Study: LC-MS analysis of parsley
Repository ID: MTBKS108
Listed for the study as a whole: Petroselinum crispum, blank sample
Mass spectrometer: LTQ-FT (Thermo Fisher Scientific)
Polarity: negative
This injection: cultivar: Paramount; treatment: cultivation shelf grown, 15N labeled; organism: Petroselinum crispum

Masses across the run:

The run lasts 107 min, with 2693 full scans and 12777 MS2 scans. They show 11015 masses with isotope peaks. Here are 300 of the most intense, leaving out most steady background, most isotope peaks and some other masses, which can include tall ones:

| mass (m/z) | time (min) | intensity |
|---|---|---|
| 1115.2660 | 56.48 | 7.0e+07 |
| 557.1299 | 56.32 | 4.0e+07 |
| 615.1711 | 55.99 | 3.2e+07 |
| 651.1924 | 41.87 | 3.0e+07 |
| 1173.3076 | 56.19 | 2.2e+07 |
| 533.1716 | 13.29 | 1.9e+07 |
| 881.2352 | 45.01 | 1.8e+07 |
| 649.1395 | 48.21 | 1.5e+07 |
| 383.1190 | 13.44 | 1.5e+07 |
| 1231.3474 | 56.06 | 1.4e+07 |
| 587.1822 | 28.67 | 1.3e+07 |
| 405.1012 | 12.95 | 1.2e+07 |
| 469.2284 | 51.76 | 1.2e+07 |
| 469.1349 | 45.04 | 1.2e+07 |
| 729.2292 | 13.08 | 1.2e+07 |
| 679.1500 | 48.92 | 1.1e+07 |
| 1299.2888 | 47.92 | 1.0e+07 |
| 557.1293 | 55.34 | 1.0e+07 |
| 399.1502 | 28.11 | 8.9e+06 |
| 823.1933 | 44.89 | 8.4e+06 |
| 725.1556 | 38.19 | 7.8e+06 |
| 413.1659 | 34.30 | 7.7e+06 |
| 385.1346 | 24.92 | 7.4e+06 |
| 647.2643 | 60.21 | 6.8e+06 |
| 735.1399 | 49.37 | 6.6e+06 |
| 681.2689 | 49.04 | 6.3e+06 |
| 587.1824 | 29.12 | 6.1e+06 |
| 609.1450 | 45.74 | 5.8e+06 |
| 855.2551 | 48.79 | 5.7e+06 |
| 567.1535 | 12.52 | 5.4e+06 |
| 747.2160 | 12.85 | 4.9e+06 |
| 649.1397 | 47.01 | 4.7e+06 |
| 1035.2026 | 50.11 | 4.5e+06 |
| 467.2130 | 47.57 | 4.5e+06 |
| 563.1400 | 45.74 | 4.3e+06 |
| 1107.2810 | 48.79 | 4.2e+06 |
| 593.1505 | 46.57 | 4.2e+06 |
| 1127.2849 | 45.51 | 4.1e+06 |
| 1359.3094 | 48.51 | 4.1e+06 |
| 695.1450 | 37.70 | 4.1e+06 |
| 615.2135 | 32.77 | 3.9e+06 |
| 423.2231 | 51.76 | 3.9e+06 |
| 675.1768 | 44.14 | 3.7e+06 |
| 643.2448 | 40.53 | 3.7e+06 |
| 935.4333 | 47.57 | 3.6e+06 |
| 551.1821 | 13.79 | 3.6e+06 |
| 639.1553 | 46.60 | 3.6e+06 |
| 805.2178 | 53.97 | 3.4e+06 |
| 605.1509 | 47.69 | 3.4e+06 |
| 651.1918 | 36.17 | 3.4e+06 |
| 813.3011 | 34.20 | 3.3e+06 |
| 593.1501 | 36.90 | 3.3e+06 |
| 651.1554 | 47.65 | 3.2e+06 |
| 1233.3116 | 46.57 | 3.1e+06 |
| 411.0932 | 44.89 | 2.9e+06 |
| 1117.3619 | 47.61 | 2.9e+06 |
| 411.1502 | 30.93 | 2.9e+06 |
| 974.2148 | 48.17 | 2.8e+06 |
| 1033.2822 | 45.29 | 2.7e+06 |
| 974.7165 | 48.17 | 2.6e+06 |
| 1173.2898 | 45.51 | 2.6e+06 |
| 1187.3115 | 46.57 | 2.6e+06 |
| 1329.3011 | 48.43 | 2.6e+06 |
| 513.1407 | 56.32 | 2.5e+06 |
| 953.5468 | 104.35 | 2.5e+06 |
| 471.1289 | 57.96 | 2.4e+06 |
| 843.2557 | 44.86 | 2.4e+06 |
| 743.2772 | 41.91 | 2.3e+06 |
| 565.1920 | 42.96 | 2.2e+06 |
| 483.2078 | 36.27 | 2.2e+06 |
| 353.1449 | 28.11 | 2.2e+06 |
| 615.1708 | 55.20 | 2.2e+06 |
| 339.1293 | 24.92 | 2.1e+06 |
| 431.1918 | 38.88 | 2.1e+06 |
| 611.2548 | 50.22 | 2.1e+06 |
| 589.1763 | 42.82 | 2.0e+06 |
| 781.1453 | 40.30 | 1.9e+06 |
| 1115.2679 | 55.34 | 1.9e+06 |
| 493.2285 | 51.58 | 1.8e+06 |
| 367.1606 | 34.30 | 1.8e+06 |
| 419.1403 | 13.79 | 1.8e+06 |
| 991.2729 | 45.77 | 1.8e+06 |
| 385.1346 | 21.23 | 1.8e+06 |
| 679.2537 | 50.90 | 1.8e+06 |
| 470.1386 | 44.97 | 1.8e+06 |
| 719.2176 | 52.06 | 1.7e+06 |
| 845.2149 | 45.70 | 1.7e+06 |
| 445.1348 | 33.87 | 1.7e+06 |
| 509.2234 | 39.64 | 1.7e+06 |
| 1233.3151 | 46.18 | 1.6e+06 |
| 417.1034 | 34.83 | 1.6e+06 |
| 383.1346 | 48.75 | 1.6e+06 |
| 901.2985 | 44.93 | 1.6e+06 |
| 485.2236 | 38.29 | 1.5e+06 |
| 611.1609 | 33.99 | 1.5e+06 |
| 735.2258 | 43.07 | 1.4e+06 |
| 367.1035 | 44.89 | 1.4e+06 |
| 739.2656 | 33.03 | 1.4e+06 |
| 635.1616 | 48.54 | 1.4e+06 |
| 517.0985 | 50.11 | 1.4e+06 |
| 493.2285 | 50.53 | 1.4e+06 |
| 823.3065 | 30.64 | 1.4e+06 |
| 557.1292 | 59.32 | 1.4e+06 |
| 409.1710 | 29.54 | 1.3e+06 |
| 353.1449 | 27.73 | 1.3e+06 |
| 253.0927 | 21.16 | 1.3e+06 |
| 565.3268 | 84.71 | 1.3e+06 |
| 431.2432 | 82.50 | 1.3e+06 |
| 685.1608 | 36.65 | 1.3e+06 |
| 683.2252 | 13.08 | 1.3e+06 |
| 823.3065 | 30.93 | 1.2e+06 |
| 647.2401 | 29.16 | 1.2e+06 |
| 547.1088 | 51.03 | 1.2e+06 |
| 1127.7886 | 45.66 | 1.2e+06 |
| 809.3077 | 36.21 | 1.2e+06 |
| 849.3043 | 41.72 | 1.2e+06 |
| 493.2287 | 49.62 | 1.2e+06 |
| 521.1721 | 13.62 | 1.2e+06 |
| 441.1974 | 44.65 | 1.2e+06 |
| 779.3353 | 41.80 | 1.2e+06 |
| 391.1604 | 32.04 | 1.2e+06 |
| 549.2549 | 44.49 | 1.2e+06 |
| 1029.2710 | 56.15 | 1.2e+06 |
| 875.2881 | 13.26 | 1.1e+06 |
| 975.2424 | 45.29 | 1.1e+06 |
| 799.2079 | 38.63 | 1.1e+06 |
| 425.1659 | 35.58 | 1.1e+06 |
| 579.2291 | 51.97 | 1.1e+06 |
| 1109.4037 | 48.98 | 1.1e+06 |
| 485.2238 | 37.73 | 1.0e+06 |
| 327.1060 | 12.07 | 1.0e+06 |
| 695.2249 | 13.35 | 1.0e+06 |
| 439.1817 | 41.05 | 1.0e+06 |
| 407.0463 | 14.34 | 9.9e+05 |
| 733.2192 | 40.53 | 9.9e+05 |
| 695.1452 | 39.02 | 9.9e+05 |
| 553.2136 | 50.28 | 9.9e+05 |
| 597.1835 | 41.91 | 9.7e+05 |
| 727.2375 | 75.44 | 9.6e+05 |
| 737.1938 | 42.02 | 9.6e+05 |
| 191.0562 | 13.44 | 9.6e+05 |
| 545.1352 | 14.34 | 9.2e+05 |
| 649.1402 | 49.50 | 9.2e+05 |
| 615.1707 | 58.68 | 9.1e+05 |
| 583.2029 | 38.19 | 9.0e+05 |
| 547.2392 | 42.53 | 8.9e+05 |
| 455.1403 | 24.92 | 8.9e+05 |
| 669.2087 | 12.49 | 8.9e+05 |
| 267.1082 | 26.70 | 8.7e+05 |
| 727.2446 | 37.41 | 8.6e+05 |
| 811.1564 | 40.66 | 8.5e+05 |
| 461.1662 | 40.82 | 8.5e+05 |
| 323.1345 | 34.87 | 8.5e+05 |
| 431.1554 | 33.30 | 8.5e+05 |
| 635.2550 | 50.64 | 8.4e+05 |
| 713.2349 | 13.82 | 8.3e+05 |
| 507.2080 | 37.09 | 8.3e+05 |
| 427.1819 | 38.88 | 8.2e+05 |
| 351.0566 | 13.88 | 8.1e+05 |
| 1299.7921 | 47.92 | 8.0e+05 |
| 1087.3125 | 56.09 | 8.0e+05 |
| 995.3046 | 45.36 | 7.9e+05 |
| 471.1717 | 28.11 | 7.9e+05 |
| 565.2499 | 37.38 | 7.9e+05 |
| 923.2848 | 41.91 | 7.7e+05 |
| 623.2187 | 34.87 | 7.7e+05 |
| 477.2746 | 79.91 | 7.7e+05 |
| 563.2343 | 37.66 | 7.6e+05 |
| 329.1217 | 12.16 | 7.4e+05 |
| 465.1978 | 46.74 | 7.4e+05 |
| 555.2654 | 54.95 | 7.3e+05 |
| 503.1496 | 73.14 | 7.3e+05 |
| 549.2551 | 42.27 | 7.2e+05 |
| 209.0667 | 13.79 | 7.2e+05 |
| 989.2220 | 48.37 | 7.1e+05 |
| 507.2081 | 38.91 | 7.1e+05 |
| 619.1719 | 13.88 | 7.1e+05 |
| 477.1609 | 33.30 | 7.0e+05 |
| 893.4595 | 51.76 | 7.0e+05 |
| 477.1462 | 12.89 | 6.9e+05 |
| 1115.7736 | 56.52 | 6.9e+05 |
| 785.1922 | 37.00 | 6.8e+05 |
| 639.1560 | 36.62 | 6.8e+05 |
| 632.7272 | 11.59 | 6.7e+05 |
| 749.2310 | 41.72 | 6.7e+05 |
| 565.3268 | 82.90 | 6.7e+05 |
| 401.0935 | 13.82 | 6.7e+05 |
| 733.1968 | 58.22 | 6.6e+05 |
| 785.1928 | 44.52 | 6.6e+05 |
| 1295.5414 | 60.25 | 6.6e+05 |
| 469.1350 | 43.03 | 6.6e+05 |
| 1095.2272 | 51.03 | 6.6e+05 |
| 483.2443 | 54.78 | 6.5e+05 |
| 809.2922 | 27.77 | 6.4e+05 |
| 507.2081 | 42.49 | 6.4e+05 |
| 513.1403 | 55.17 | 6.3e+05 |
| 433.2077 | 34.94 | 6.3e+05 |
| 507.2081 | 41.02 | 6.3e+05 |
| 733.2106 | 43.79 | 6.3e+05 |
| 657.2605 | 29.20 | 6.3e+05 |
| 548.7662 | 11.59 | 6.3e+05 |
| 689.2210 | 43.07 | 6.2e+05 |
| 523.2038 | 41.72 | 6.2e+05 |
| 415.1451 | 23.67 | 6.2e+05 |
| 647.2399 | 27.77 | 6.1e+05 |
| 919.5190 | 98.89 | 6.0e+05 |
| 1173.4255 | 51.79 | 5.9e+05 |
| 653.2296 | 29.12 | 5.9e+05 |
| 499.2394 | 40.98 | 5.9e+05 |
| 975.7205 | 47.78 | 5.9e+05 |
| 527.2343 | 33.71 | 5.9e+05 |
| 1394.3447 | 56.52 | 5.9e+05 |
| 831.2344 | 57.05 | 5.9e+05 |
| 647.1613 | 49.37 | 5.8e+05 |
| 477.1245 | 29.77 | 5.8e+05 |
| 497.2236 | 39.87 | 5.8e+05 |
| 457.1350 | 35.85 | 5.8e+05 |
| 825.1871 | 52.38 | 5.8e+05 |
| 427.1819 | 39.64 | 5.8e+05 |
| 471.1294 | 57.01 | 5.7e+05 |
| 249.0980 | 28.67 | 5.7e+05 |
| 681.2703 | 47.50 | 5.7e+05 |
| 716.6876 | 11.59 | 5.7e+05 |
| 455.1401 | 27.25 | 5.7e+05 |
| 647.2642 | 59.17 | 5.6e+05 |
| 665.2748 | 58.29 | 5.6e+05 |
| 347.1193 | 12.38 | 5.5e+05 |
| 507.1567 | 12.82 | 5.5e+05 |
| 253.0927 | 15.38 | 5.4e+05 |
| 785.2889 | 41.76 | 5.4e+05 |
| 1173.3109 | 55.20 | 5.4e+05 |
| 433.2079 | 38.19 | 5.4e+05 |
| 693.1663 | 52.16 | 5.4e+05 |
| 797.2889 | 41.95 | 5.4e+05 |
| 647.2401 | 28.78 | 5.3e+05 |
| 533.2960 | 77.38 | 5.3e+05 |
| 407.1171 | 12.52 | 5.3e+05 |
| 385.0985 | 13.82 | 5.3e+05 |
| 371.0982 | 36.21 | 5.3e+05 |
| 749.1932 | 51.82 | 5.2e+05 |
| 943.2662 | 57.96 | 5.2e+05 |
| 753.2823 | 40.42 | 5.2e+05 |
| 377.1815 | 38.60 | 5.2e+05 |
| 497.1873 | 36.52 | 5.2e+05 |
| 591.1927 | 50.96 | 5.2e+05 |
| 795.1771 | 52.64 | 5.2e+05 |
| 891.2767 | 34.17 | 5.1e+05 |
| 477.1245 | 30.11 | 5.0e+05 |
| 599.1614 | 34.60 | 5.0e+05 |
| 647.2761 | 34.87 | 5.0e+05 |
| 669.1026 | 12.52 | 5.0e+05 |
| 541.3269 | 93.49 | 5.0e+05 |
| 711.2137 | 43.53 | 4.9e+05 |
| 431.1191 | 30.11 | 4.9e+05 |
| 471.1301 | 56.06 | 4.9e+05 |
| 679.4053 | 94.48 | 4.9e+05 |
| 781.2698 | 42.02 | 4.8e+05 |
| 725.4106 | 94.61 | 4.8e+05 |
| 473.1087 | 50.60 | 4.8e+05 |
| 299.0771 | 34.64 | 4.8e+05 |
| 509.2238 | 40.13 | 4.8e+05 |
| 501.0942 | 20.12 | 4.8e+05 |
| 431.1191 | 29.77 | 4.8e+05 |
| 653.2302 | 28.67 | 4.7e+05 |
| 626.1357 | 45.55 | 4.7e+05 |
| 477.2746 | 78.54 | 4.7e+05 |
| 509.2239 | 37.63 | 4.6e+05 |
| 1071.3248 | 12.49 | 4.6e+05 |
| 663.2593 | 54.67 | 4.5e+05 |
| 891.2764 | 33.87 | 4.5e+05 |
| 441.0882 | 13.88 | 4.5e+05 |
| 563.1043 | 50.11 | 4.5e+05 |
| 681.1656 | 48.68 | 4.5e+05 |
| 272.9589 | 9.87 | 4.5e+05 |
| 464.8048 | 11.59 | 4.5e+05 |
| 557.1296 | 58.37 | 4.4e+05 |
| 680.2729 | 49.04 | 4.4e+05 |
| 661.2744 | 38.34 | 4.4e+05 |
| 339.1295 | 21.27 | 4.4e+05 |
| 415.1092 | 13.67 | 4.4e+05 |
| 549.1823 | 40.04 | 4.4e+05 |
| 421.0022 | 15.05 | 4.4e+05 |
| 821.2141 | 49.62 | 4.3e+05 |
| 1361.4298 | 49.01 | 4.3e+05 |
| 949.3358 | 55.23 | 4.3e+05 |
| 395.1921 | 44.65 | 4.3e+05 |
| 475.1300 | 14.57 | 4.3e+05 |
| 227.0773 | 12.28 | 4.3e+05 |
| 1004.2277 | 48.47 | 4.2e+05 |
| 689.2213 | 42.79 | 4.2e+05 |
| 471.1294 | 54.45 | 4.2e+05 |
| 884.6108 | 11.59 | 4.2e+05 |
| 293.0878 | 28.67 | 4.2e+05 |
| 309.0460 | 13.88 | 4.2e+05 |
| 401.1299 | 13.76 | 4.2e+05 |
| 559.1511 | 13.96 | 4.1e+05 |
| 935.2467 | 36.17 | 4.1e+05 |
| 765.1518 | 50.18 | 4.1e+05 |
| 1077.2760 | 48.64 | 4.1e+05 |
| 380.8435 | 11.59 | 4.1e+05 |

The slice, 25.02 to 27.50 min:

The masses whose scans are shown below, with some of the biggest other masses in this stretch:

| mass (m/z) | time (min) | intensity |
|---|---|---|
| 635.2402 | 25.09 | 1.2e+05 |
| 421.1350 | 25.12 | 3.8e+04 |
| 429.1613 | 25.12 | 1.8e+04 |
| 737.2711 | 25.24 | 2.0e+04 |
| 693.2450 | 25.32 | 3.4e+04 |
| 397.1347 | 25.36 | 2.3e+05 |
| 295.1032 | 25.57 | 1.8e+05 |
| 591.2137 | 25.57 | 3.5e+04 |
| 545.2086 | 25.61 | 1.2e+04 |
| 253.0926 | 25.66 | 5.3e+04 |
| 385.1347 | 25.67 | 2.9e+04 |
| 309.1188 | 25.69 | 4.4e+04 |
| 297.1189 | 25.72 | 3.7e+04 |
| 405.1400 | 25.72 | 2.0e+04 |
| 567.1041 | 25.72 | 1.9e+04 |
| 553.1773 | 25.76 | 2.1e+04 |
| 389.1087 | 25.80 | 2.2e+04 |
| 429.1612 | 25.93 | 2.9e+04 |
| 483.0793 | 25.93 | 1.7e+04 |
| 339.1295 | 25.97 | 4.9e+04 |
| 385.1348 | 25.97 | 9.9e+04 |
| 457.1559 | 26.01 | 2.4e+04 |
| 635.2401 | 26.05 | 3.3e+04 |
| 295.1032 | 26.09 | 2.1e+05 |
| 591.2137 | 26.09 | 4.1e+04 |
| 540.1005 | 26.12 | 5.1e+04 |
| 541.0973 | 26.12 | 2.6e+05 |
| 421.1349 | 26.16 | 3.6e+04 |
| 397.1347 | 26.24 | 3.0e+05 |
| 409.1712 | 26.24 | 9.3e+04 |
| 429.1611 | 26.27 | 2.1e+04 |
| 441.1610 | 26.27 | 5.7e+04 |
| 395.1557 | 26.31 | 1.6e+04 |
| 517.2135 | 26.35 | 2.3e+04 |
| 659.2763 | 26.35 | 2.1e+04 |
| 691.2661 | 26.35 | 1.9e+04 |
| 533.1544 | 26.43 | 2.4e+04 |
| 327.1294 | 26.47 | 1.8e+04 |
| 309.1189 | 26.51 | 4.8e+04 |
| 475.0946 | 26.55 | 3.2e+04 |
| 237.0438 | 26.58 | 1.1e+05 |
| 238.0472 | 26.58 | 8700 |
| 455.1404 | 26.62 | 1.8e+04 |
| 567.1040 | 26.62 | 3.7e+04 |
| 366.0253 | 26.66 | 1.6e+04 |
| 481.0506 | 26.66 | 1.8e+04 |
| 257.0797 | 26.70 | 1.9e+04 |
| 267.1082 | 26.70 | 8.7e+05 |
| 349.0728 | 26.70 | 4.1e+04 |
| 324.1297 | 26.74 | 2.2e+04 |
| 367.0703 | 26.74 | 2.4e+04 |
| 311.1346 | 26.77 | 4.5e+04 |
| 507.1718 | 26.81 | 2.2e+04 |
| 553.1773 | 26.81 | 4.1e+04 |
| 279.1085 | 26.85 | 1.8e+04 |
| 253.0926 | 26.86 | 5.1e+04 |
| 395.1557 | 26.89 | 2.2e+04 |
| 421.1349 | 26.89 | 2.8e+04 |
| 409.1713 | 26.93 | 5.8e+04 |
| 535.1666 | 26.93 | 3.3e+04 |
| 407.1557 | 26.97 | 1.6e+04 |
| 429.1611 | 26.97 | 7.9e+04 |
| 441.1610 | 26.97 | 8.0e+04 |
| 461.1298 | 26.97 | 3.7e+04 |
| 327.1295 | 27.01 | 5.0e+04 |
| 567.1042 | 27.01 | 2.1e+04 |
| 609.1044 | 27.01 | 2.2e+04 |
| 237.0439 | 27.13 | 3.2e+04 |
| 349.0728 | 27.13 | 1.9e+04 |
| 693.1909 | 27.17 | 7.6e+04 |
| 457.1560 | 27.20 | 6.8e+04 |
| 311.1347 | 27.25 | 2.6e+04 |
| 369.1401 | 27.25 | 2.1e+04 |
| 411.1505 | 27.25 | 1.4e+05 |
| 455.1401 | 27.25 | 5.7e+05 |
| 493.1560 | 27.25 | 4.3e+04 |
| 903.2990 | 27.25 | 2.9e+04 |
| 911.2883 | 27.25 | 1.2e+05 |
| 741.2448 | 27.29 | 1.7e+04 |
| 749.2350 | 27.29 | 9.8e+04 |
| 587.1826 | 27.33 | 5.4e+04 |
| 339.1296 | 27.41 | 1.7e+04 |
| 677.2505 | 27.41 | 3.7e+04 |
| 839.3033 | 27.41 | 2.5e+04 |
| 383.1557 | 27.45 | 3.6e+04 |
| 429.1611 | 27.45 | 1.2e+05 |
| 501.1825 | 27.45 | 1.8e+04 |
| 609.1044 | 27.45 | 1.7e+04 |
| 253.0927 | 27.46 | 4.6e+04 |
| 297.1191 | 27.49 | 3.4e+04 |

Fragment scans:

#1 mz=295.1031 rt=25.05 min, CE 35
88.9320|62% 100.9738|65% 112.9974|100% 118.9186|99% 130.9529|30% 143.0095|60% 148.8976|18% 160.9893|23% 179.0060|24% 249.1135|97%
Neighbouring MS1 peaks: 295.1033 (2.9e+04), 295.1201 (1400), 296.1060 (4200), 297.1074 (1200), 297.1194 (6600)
The ion is C11H19O9-. This scan alone may not settle the call. Much of the strong signal is not assigned to this ion.

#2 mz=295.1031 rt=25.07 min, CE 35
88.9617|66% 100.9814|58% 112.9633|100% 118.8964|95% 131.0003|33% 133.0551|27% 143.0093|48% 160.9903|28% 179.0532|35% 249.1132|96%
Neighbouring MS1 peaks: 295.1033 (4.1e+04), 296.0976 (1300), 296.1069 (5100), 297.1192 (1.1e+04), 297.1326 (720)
The ion is C11H19O9-. This scan alone may not settle the call. Much of the strong signal is not assigned to this ion.

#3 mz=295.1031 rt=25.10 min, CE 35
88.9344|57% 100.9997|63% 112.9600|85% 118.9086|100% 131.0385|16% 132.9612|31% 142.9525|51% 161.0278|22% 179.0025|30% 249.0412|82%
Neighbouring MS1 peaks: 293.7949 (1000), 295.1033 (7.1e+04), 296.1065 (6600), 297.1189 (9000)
The ion is C11H19O9-. This scan alone may not settle the call. Much of the strong signal is not assigned to this ion.

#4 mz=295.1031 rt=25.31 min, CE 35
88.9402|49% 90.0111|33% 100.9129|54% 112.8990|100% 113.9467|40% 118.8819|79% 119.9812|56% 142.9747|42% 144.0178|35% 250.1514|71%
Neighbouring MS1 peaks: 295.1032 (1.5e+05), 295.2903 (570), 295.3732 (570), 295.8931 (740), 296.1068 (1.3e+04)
The ion is C11H19O9-. This scan alone may not settle the call. Much of the strong signal is not assigned to this ion.

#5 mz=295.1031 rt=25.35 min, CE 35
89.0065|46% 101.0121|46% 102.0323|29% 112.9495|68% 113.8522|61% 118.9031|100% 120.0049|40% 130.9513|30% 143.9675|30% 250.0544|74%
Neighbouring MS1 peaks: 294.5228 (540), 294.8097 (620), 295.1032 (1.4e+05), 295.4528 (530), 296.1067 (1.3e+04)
The ion is C11H19O9-. This scan alone may not settle the call. Much of the strong signal is not assigned to this ion.

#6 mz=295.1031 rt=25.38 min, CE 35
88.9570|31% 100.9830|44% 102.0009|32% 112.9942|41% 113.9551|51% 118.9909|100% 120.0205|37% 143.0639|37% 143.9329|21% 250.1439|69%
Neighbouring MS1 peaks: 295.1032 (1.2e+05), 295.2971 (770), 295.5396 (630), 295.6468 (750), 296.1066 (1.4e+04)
The ion is C11H19O9-. This scan alone may not settle the call. Much of the strong signal is not assigned to this ion.

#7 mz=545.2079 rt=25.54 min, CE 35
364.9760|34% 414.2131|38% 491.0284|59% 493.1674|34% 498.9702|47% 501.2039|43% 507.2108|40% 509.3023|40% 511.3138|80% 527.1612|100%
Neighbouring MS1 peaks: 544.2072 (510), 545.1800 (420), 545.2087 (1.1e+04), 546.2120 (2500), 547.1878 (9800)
Best ion formula, uncertain: C21H37O16-. This ion alone may not settle the call. Much of the strong signal is not assigned to this ion.

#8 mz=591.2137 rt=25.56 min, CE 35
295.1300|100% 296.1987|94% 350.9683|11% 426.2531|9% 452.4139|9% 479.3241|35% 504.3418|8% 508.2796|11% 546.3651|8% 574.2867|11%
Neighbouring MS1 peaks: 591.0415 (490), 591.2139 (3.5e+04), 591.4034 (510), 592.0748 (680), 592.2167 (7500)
Best ion formula, uncertain: C22H39O18-. This scan alone may not settle the call. Much of the strong signal is not assigned to this ion.

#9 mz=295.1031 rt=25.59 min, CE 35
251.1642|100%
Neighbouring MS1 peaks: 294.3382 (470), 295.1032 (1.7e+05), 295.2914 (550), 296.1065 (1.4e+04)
The ion is C11H19O9-. This scan alone may not settle the call. Much of the strong signal is not assigned to this ion.

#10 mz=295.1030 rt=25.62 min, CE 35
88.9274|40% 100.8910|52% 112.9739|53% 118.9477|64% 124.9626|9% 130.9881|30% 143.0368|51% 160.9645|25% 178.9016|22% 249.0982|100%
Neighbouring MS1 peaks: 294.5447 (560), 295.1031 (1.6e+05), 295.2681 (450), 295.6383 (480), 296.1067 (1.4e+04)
Best ion formula, uncertain: C11H19O9-. Much of the strong signal is not assigned to this ion.

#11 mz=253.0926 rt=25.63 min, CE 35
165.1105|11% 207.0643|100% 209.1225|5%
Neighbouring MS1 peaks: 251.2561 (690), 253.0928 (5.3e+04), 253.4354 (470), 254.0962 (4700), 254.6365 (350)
Best ion formula, uncertain: C9H17O8-. Much of the strong signal is not assigned to this ion.

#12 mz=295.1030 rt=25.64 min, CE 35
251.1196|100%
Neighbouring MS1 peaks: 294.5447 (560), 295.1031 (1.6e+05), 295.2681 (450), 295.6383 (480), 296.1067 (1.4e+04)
The ion is C11H19O9-. This scan alone may not settle the call. Much of the strong signal is not assigned to this ion.

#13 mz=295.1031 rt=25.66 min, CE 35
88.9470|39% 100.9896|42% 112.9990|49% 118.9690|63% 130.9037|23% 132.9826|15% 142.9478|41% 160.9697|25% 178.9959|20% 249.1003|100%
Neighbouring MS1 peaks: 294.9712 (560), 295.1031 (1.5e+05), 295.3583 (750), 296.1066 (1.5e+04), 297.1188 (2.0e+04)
The ion is C11H19O9-. This scan alone may not settle the call. Much of the strong signal is not assigned to this ion.

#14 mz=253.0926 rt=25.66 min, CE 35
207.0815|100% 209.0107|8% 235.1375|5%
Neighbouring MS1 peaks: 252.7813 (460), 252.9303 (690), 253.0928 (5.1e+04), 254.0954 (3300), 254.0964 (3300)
Best ion formula, uncertain: C9H17O8-. Much of the strong signal is not assigned to this ion.

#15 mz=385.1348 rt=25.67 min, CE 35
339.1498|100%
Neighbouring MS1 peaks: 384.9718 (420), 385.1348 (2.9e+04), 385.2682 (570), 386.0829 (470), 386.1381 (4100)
The ion is C14H25O12-. This scan alone may not settle the call. Much of the strong signal is not assigned to this ion.

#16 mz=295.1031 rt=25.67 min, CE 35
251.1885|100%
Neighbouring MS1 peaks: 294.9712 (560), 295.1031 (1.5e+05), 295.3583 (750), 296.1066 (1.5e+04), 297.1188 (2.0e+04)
The ion is C11H19O9-. This scan alone may not settle the call. Much of the strong signal is not assigned to this ion.

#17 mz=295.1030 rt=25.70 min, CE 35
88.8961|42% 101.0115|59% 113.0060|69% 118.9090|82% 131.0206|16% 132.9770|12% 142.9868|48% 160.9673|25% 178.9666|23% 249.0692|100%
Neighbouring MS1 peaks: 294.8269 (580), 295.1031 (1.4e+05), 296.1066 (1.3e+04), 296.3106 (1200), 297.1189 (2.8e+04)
The ion is C11H19O9-. This scan alone may not settle the call. Much of the strong signal is not assigned to this ion.

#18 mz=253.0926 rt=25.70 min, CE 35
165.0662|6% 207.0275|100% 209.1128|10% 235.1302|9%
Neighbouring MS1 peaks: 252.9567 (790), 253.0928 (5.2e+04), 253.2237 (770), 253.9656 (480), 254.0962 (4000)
Best ion formula, uncertain: C9H17O8-. Much of the strong signal is not assigned to this ion.

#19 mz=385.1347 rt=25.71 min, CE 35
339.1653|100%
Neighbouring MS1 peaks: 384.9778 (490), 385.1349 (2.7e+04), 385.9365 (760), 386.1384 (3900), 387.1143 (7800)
Best ion formula, uncertain: C14H25O12-. This ion alone may not settle the call. Much of the strong signal is not assigned to this ion.

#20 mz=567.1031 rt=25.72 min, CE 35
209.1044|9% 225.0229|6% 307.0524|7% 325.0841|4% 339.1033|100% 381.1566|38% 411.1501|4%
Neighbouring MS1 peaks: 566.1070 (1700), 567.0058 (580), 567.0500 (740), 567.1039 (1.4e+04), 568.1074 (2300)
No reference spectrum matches. Tentative formulas, best first: C22H23N4O12S- 0.17.

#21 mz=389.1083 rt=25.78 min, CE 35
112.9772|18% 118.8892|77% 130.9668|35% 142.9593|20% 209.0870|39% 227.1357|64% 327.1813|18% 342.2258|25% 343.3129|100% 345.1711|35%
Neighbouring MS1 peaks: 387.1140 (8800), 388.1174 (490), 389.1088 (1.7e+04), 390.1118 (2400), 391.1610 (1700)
Best ion formula, uncertain: C16H21O11-. This scan alone may not settle the call. Much of the strong signal is not assigned to this ion.

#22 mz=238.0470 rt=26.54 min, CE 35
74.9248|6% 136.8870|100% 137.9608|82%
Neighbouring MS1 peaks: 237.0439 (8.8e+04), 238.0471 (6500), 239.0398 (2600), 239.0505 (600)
Likely inorganic or metal-containing ion.

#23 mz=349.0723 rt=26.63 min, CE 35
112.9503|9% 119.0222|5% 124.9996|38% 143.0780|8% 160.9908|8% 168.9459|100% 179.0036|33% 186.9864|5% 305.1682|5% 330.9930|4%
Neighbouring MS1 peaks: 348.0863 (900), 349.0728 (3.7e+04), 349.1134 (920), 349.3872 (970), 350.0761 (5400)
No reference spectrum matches. Tentative formulas, best first: C12H19N2O6P2- 0.21.

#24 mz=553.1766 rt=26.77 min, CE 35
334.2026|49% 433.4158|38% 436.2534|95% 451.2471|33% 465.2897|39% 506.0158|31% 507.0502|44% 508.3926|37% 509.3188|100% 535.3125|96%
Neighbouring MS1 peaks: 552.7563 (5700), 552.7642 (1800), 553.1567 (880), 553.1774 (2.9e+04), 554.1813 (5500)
Best ion formula, uncertain: C22H33O16-. This scan alone may not settle the call. Much of the strong signal is not assigned to this ion.

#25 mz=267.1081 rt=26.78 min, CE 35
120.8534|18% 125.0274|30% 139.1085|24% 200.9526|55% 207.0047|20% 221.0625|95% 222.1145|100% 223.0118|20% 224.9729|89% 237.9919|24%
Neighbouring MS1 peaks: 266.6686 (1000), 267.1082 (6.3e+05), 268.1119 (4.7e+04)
Best ion formula, uncertain: C10H19O8-. This scan alone may not settle the call. Much of the strong signal is not assigned to this ion.

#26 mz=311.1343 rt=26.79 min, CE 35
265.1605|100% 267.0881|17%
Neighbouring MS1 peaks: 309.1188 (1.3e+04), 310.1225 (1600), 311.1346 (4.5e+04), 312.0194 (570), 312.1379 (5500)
Best ion formula, uncertain: C12H23O9-. This scan alone may not settle the call. Much of the strong signal is not assigned to this ion.

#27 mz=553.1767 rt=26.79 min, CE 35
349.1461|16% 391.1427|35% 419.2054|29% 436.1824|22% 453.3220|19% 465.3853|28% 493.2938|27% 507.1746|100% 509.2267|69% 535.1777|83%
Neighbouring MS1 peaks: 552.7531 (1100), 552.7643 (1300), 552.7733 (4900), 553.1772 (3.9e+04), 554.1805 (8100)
Best ion formula, uncertain: C22H33O16-. Much of the strong signal is not assigned to this ion.

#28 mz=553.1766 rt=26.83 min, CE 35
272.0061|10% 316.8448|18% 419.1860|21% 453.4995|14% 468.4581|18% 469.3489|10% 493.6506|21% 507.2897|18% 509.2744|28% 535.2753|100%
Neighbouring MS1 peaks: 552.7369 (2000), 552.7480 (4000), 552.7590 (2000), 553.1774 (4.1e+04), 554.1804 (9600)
Best ion formula, uncertain: C22H33O16-. This scan alone may not settle the call. Much of the strong signal is not assigned to this ion.

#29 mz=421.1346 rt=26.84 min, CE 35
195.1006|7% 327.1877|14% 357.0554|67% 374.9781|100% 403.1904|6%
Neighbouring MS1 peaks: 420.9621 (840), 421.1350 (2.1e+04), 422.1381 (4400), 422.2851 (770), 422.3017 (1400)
The ion is C17H25O12-. This scan alone may not settle the call. Much of the strong signal is not assigned to this ion.

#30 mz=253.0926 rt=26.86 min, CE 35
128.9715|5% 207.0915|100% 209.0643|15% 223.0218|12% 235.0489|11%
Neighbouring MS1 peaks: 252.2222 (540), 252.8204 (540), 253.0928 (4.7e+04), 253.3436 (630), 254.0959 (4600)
Best ion formula, uncertain: C9H17O8-. Much of the strong signal is not assigned to this ion.

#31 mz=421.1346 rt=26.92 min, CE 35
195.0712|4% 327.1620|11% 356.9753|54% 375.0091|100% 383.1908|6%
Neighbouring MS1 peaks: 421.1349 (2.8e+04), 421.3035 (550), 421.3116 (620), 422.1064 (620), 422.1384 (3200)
The ion is C17H25O12-. This scan alone may not settle the call. Much of the strong signal is not assigned to this ion.

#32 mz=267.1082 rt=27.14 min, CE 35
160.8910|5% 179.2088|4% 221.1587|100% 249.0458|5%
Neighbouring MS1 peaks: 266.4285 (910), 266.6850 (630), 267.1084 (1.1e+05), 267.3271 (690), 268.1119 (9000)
Best ion formula, uncertain: C10H19O8-. This scan alone may not settle the call. Much of the strong signal is not assigned to this ion.

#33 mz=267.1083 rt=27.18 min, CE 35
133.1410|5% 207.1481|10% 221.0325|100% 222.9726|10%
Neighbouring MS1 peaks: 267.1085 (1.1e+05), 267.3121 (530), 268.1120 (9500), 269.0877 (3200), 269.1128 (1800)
Best ion formula, uncertain: C10H19O8-. This scan alone may not settle the call. Much of the strong signal is not assigned to this ion.

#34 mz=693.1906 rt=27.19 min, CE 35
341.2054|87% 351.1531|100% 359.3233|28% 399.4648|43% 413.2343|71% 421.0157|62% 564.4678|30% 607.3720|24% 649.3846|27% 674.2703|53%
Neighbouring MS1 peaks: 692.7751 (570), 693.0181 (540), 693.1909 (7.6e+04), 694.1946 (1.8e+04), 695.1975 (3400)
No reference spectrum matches. Tentative formulas, best first: C27H38N2O17P- 0.11.

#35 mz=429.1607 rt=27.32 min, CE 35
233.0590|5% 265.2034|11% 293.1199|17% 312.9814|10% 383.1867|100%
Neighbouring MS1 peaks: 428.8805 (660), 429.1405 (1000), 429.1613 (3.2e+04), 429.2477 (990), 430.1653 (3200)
Best ion formula, uncertain: C16H29O13-. This ion alone may not settle the call. Much of the strong signal is not assigned to this ion.

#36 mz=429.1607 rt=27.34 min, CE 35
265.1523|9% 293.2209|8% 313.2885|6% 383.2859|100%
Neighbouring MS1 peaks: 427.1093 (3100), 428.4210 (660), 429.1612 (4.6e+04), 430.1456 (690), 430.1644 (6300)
Best ion formula, uncertain: C16H29O13-. This ion alone may not settle the call. Much of the strong signal is not assigned to this ion.

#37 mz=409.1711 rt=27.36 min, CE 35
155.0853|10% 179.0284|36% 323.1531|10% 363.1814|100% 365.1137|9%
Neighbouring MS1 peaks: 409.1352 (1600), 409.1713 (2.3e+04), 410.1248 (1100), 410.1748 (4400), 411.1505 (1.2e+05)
The ion is C17H29O11-. This scan alone may not settle the call. Much of the strong signal is not assigned to this ion.

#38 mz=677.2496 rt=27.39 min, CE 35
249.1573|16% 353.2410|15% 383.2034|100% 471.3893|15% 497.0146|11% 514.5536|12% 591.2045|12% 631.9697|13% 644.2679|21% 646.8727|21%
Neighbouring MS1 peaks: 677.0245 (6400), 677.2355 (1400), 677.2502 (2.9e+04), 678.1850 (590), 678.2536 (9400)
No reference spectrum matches. Tentative formulas, best first: C39H37N2O9- 0.14; C31H41N4O11S- 0.08.

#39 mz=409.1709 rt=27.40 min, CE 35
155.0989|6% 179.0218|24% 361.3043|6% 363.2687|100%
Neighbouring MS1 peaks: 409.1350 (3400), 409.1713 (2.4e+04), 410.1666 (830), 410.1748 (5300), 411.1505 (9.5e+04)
The ion is C17H29O11-. This scan alone may not settle the call. Much of the strong signal is not assigned to this ion.

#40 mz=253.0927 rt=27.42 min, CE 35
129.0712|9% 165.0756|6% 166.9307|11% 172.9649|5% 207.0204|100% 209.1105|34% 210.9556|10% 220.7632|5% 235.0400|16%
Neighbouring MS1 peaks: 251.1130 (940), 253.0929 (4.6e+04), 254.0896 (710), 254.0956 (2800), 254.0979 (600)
Best ion formula, uncertain: C9H17O8-. This scan alone may not settle the call. Much of the strong signal is not assigned to this ion.

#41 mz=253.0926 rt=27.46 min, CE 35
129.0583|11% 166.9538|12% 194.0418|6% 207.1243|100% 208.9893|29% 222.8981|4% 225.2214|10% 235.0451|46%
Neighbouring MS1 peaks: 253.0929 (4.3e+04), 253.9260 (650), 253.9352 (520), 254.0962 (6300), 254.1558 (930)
Best ion formula, uncertain: C9H17O8-. This scan alone may not settle the call. Much of the strong signal is not assigned to this ion.

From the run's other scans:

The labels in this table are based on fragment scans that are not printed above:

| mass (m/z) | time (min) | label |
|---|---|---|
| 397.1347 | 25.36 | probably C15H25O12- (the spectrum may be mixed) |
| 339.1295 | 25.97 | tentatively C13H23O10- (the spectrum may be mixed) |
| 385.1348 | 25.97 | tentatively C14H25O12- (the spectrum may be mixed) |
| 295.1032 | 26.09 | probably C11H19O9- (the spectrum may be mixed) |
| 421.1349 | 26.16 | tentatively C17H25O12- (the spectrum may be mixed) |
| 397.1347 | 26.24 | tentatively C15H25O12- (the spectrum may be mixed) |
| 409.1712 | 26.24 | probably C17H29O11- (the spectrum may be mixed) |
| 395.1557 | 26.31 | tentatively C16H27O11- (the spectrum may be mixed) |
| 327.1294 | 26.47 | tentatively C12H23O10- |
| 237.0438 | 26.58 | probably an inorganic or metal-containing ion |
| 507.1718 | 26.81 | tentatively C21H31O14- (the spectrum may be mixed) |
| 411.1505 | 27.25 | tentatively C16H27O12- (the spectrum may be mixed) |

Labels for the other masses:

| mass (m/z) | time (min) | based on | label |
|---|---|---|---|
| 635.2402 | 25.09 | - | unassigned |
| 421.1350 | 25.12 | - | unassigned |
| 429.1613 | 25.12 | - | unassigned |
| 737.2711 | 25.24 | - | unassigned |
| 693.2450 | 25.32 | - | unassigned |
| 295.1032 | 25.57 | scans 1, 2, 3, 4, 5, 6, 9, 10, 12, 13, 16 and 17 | probably C11H19O9- (the spectrum may be mixed) |
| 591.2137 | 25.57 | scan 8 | tentatively C22H39O18- (the spectrum may be mixed) |
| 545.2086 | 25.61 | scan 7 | tentatively C21H37O16- (the spectrum may be mixed) |
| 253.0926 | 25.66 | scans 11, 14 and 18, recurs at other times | tentatively C9H17O8- (the spectrum may be mixed) (perhaps background, or a peak's tail) |
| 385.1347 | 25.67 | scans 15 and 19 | probably C14H25O12- (the spectrum may be mixed) |
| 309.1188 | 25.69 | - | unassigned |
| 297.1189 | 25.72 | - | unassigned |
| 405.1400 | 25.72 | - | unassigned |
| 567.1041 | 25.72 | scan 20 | unassigned |
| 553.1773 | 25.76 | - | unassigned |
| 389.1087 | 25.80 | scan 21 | tentatively C16H21O11- (the spectrum may be mixed) |
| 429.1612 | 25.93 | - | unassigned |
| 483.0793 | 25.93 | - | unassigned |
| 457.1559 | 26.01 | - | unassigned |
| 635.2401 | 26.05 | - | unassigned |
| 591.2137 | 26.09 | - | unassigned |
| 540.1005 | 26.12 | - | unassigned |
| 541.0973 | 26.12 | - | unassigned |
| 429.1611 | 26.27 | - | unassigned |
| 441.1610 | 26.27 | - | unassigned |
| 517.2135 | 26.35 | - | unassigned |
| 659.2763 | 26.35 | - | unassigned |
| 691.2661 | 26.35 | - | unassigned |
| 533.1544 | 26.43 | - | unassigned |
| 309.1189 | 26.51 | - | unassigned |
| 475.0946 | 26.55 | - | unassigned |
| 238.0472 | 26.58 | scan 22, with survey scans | probably an isotope peak of 237.0438 |
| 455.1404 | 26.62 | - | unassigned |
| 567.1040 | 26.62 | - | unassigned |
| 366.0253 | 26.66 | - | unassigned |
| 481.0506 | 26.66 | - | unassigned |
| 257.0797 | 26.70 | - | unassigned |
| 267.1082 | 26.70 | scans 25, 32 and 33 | tentatively C10H19O8- (the spectrum may be mixed) |
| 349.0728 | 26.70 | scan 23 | unassigned |
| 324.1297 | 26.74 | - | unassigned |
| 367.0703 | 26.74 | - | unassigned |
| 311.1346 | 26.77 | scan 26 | tentatively C12H23O9- (the spectrum may be mixed) |
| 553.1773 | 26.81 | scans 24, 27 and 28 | tentatively C22H33O16- (the spectrum may be mixed) |
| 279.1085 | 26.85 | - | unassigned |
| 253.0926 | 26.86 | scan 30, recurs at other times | tentatively C9H17O8- (the spectrum may be mixed) (perhaps background, or a peak's tail) |
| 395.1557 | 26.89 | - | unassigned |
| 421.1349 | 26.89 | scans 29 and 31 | probably C17H25O12- (the spectrum may be mixed) |
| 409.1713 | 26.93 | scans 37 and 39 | probably C17H29O11- (the spectrum may be mixed) |
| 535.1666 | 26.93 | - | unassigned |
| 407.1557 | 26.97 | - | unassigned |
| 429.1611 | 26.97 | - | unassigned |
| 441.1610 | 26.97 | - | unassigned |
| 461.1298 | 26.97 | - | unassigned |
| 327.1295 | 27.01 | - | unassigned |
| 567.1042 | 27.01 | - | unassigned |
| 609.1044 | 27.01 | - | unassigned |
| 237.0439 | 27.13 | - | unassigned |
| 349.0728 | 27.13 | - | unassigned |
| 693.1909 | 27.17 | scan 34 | unassigned |
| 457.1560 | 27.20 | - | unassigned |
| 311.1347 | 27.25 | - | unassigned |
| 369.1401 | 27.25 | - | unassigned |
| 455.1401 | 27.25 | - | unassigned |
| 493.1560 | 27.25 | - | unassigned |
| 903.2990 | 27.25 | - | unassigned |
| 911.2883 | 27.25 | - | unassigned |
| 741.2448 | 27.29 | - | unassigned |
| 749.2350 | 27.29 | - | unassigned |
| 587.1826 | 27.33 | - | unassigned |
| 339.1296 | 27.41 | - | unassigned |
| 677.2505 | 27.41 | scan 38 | unassigned |
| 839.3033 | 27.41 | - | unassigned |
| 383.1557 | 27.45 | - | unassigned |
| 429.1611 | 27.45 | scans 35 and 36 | tentatively C16H29O13- (the spectrum may be mixed) |
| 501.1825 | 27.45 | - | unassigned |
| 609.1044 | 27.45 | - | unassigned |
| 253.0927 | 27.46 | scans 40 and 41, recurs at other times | tentatively C9H17O8- (the spectrum may be mixed) (perhaps background, or a peak's tail) |
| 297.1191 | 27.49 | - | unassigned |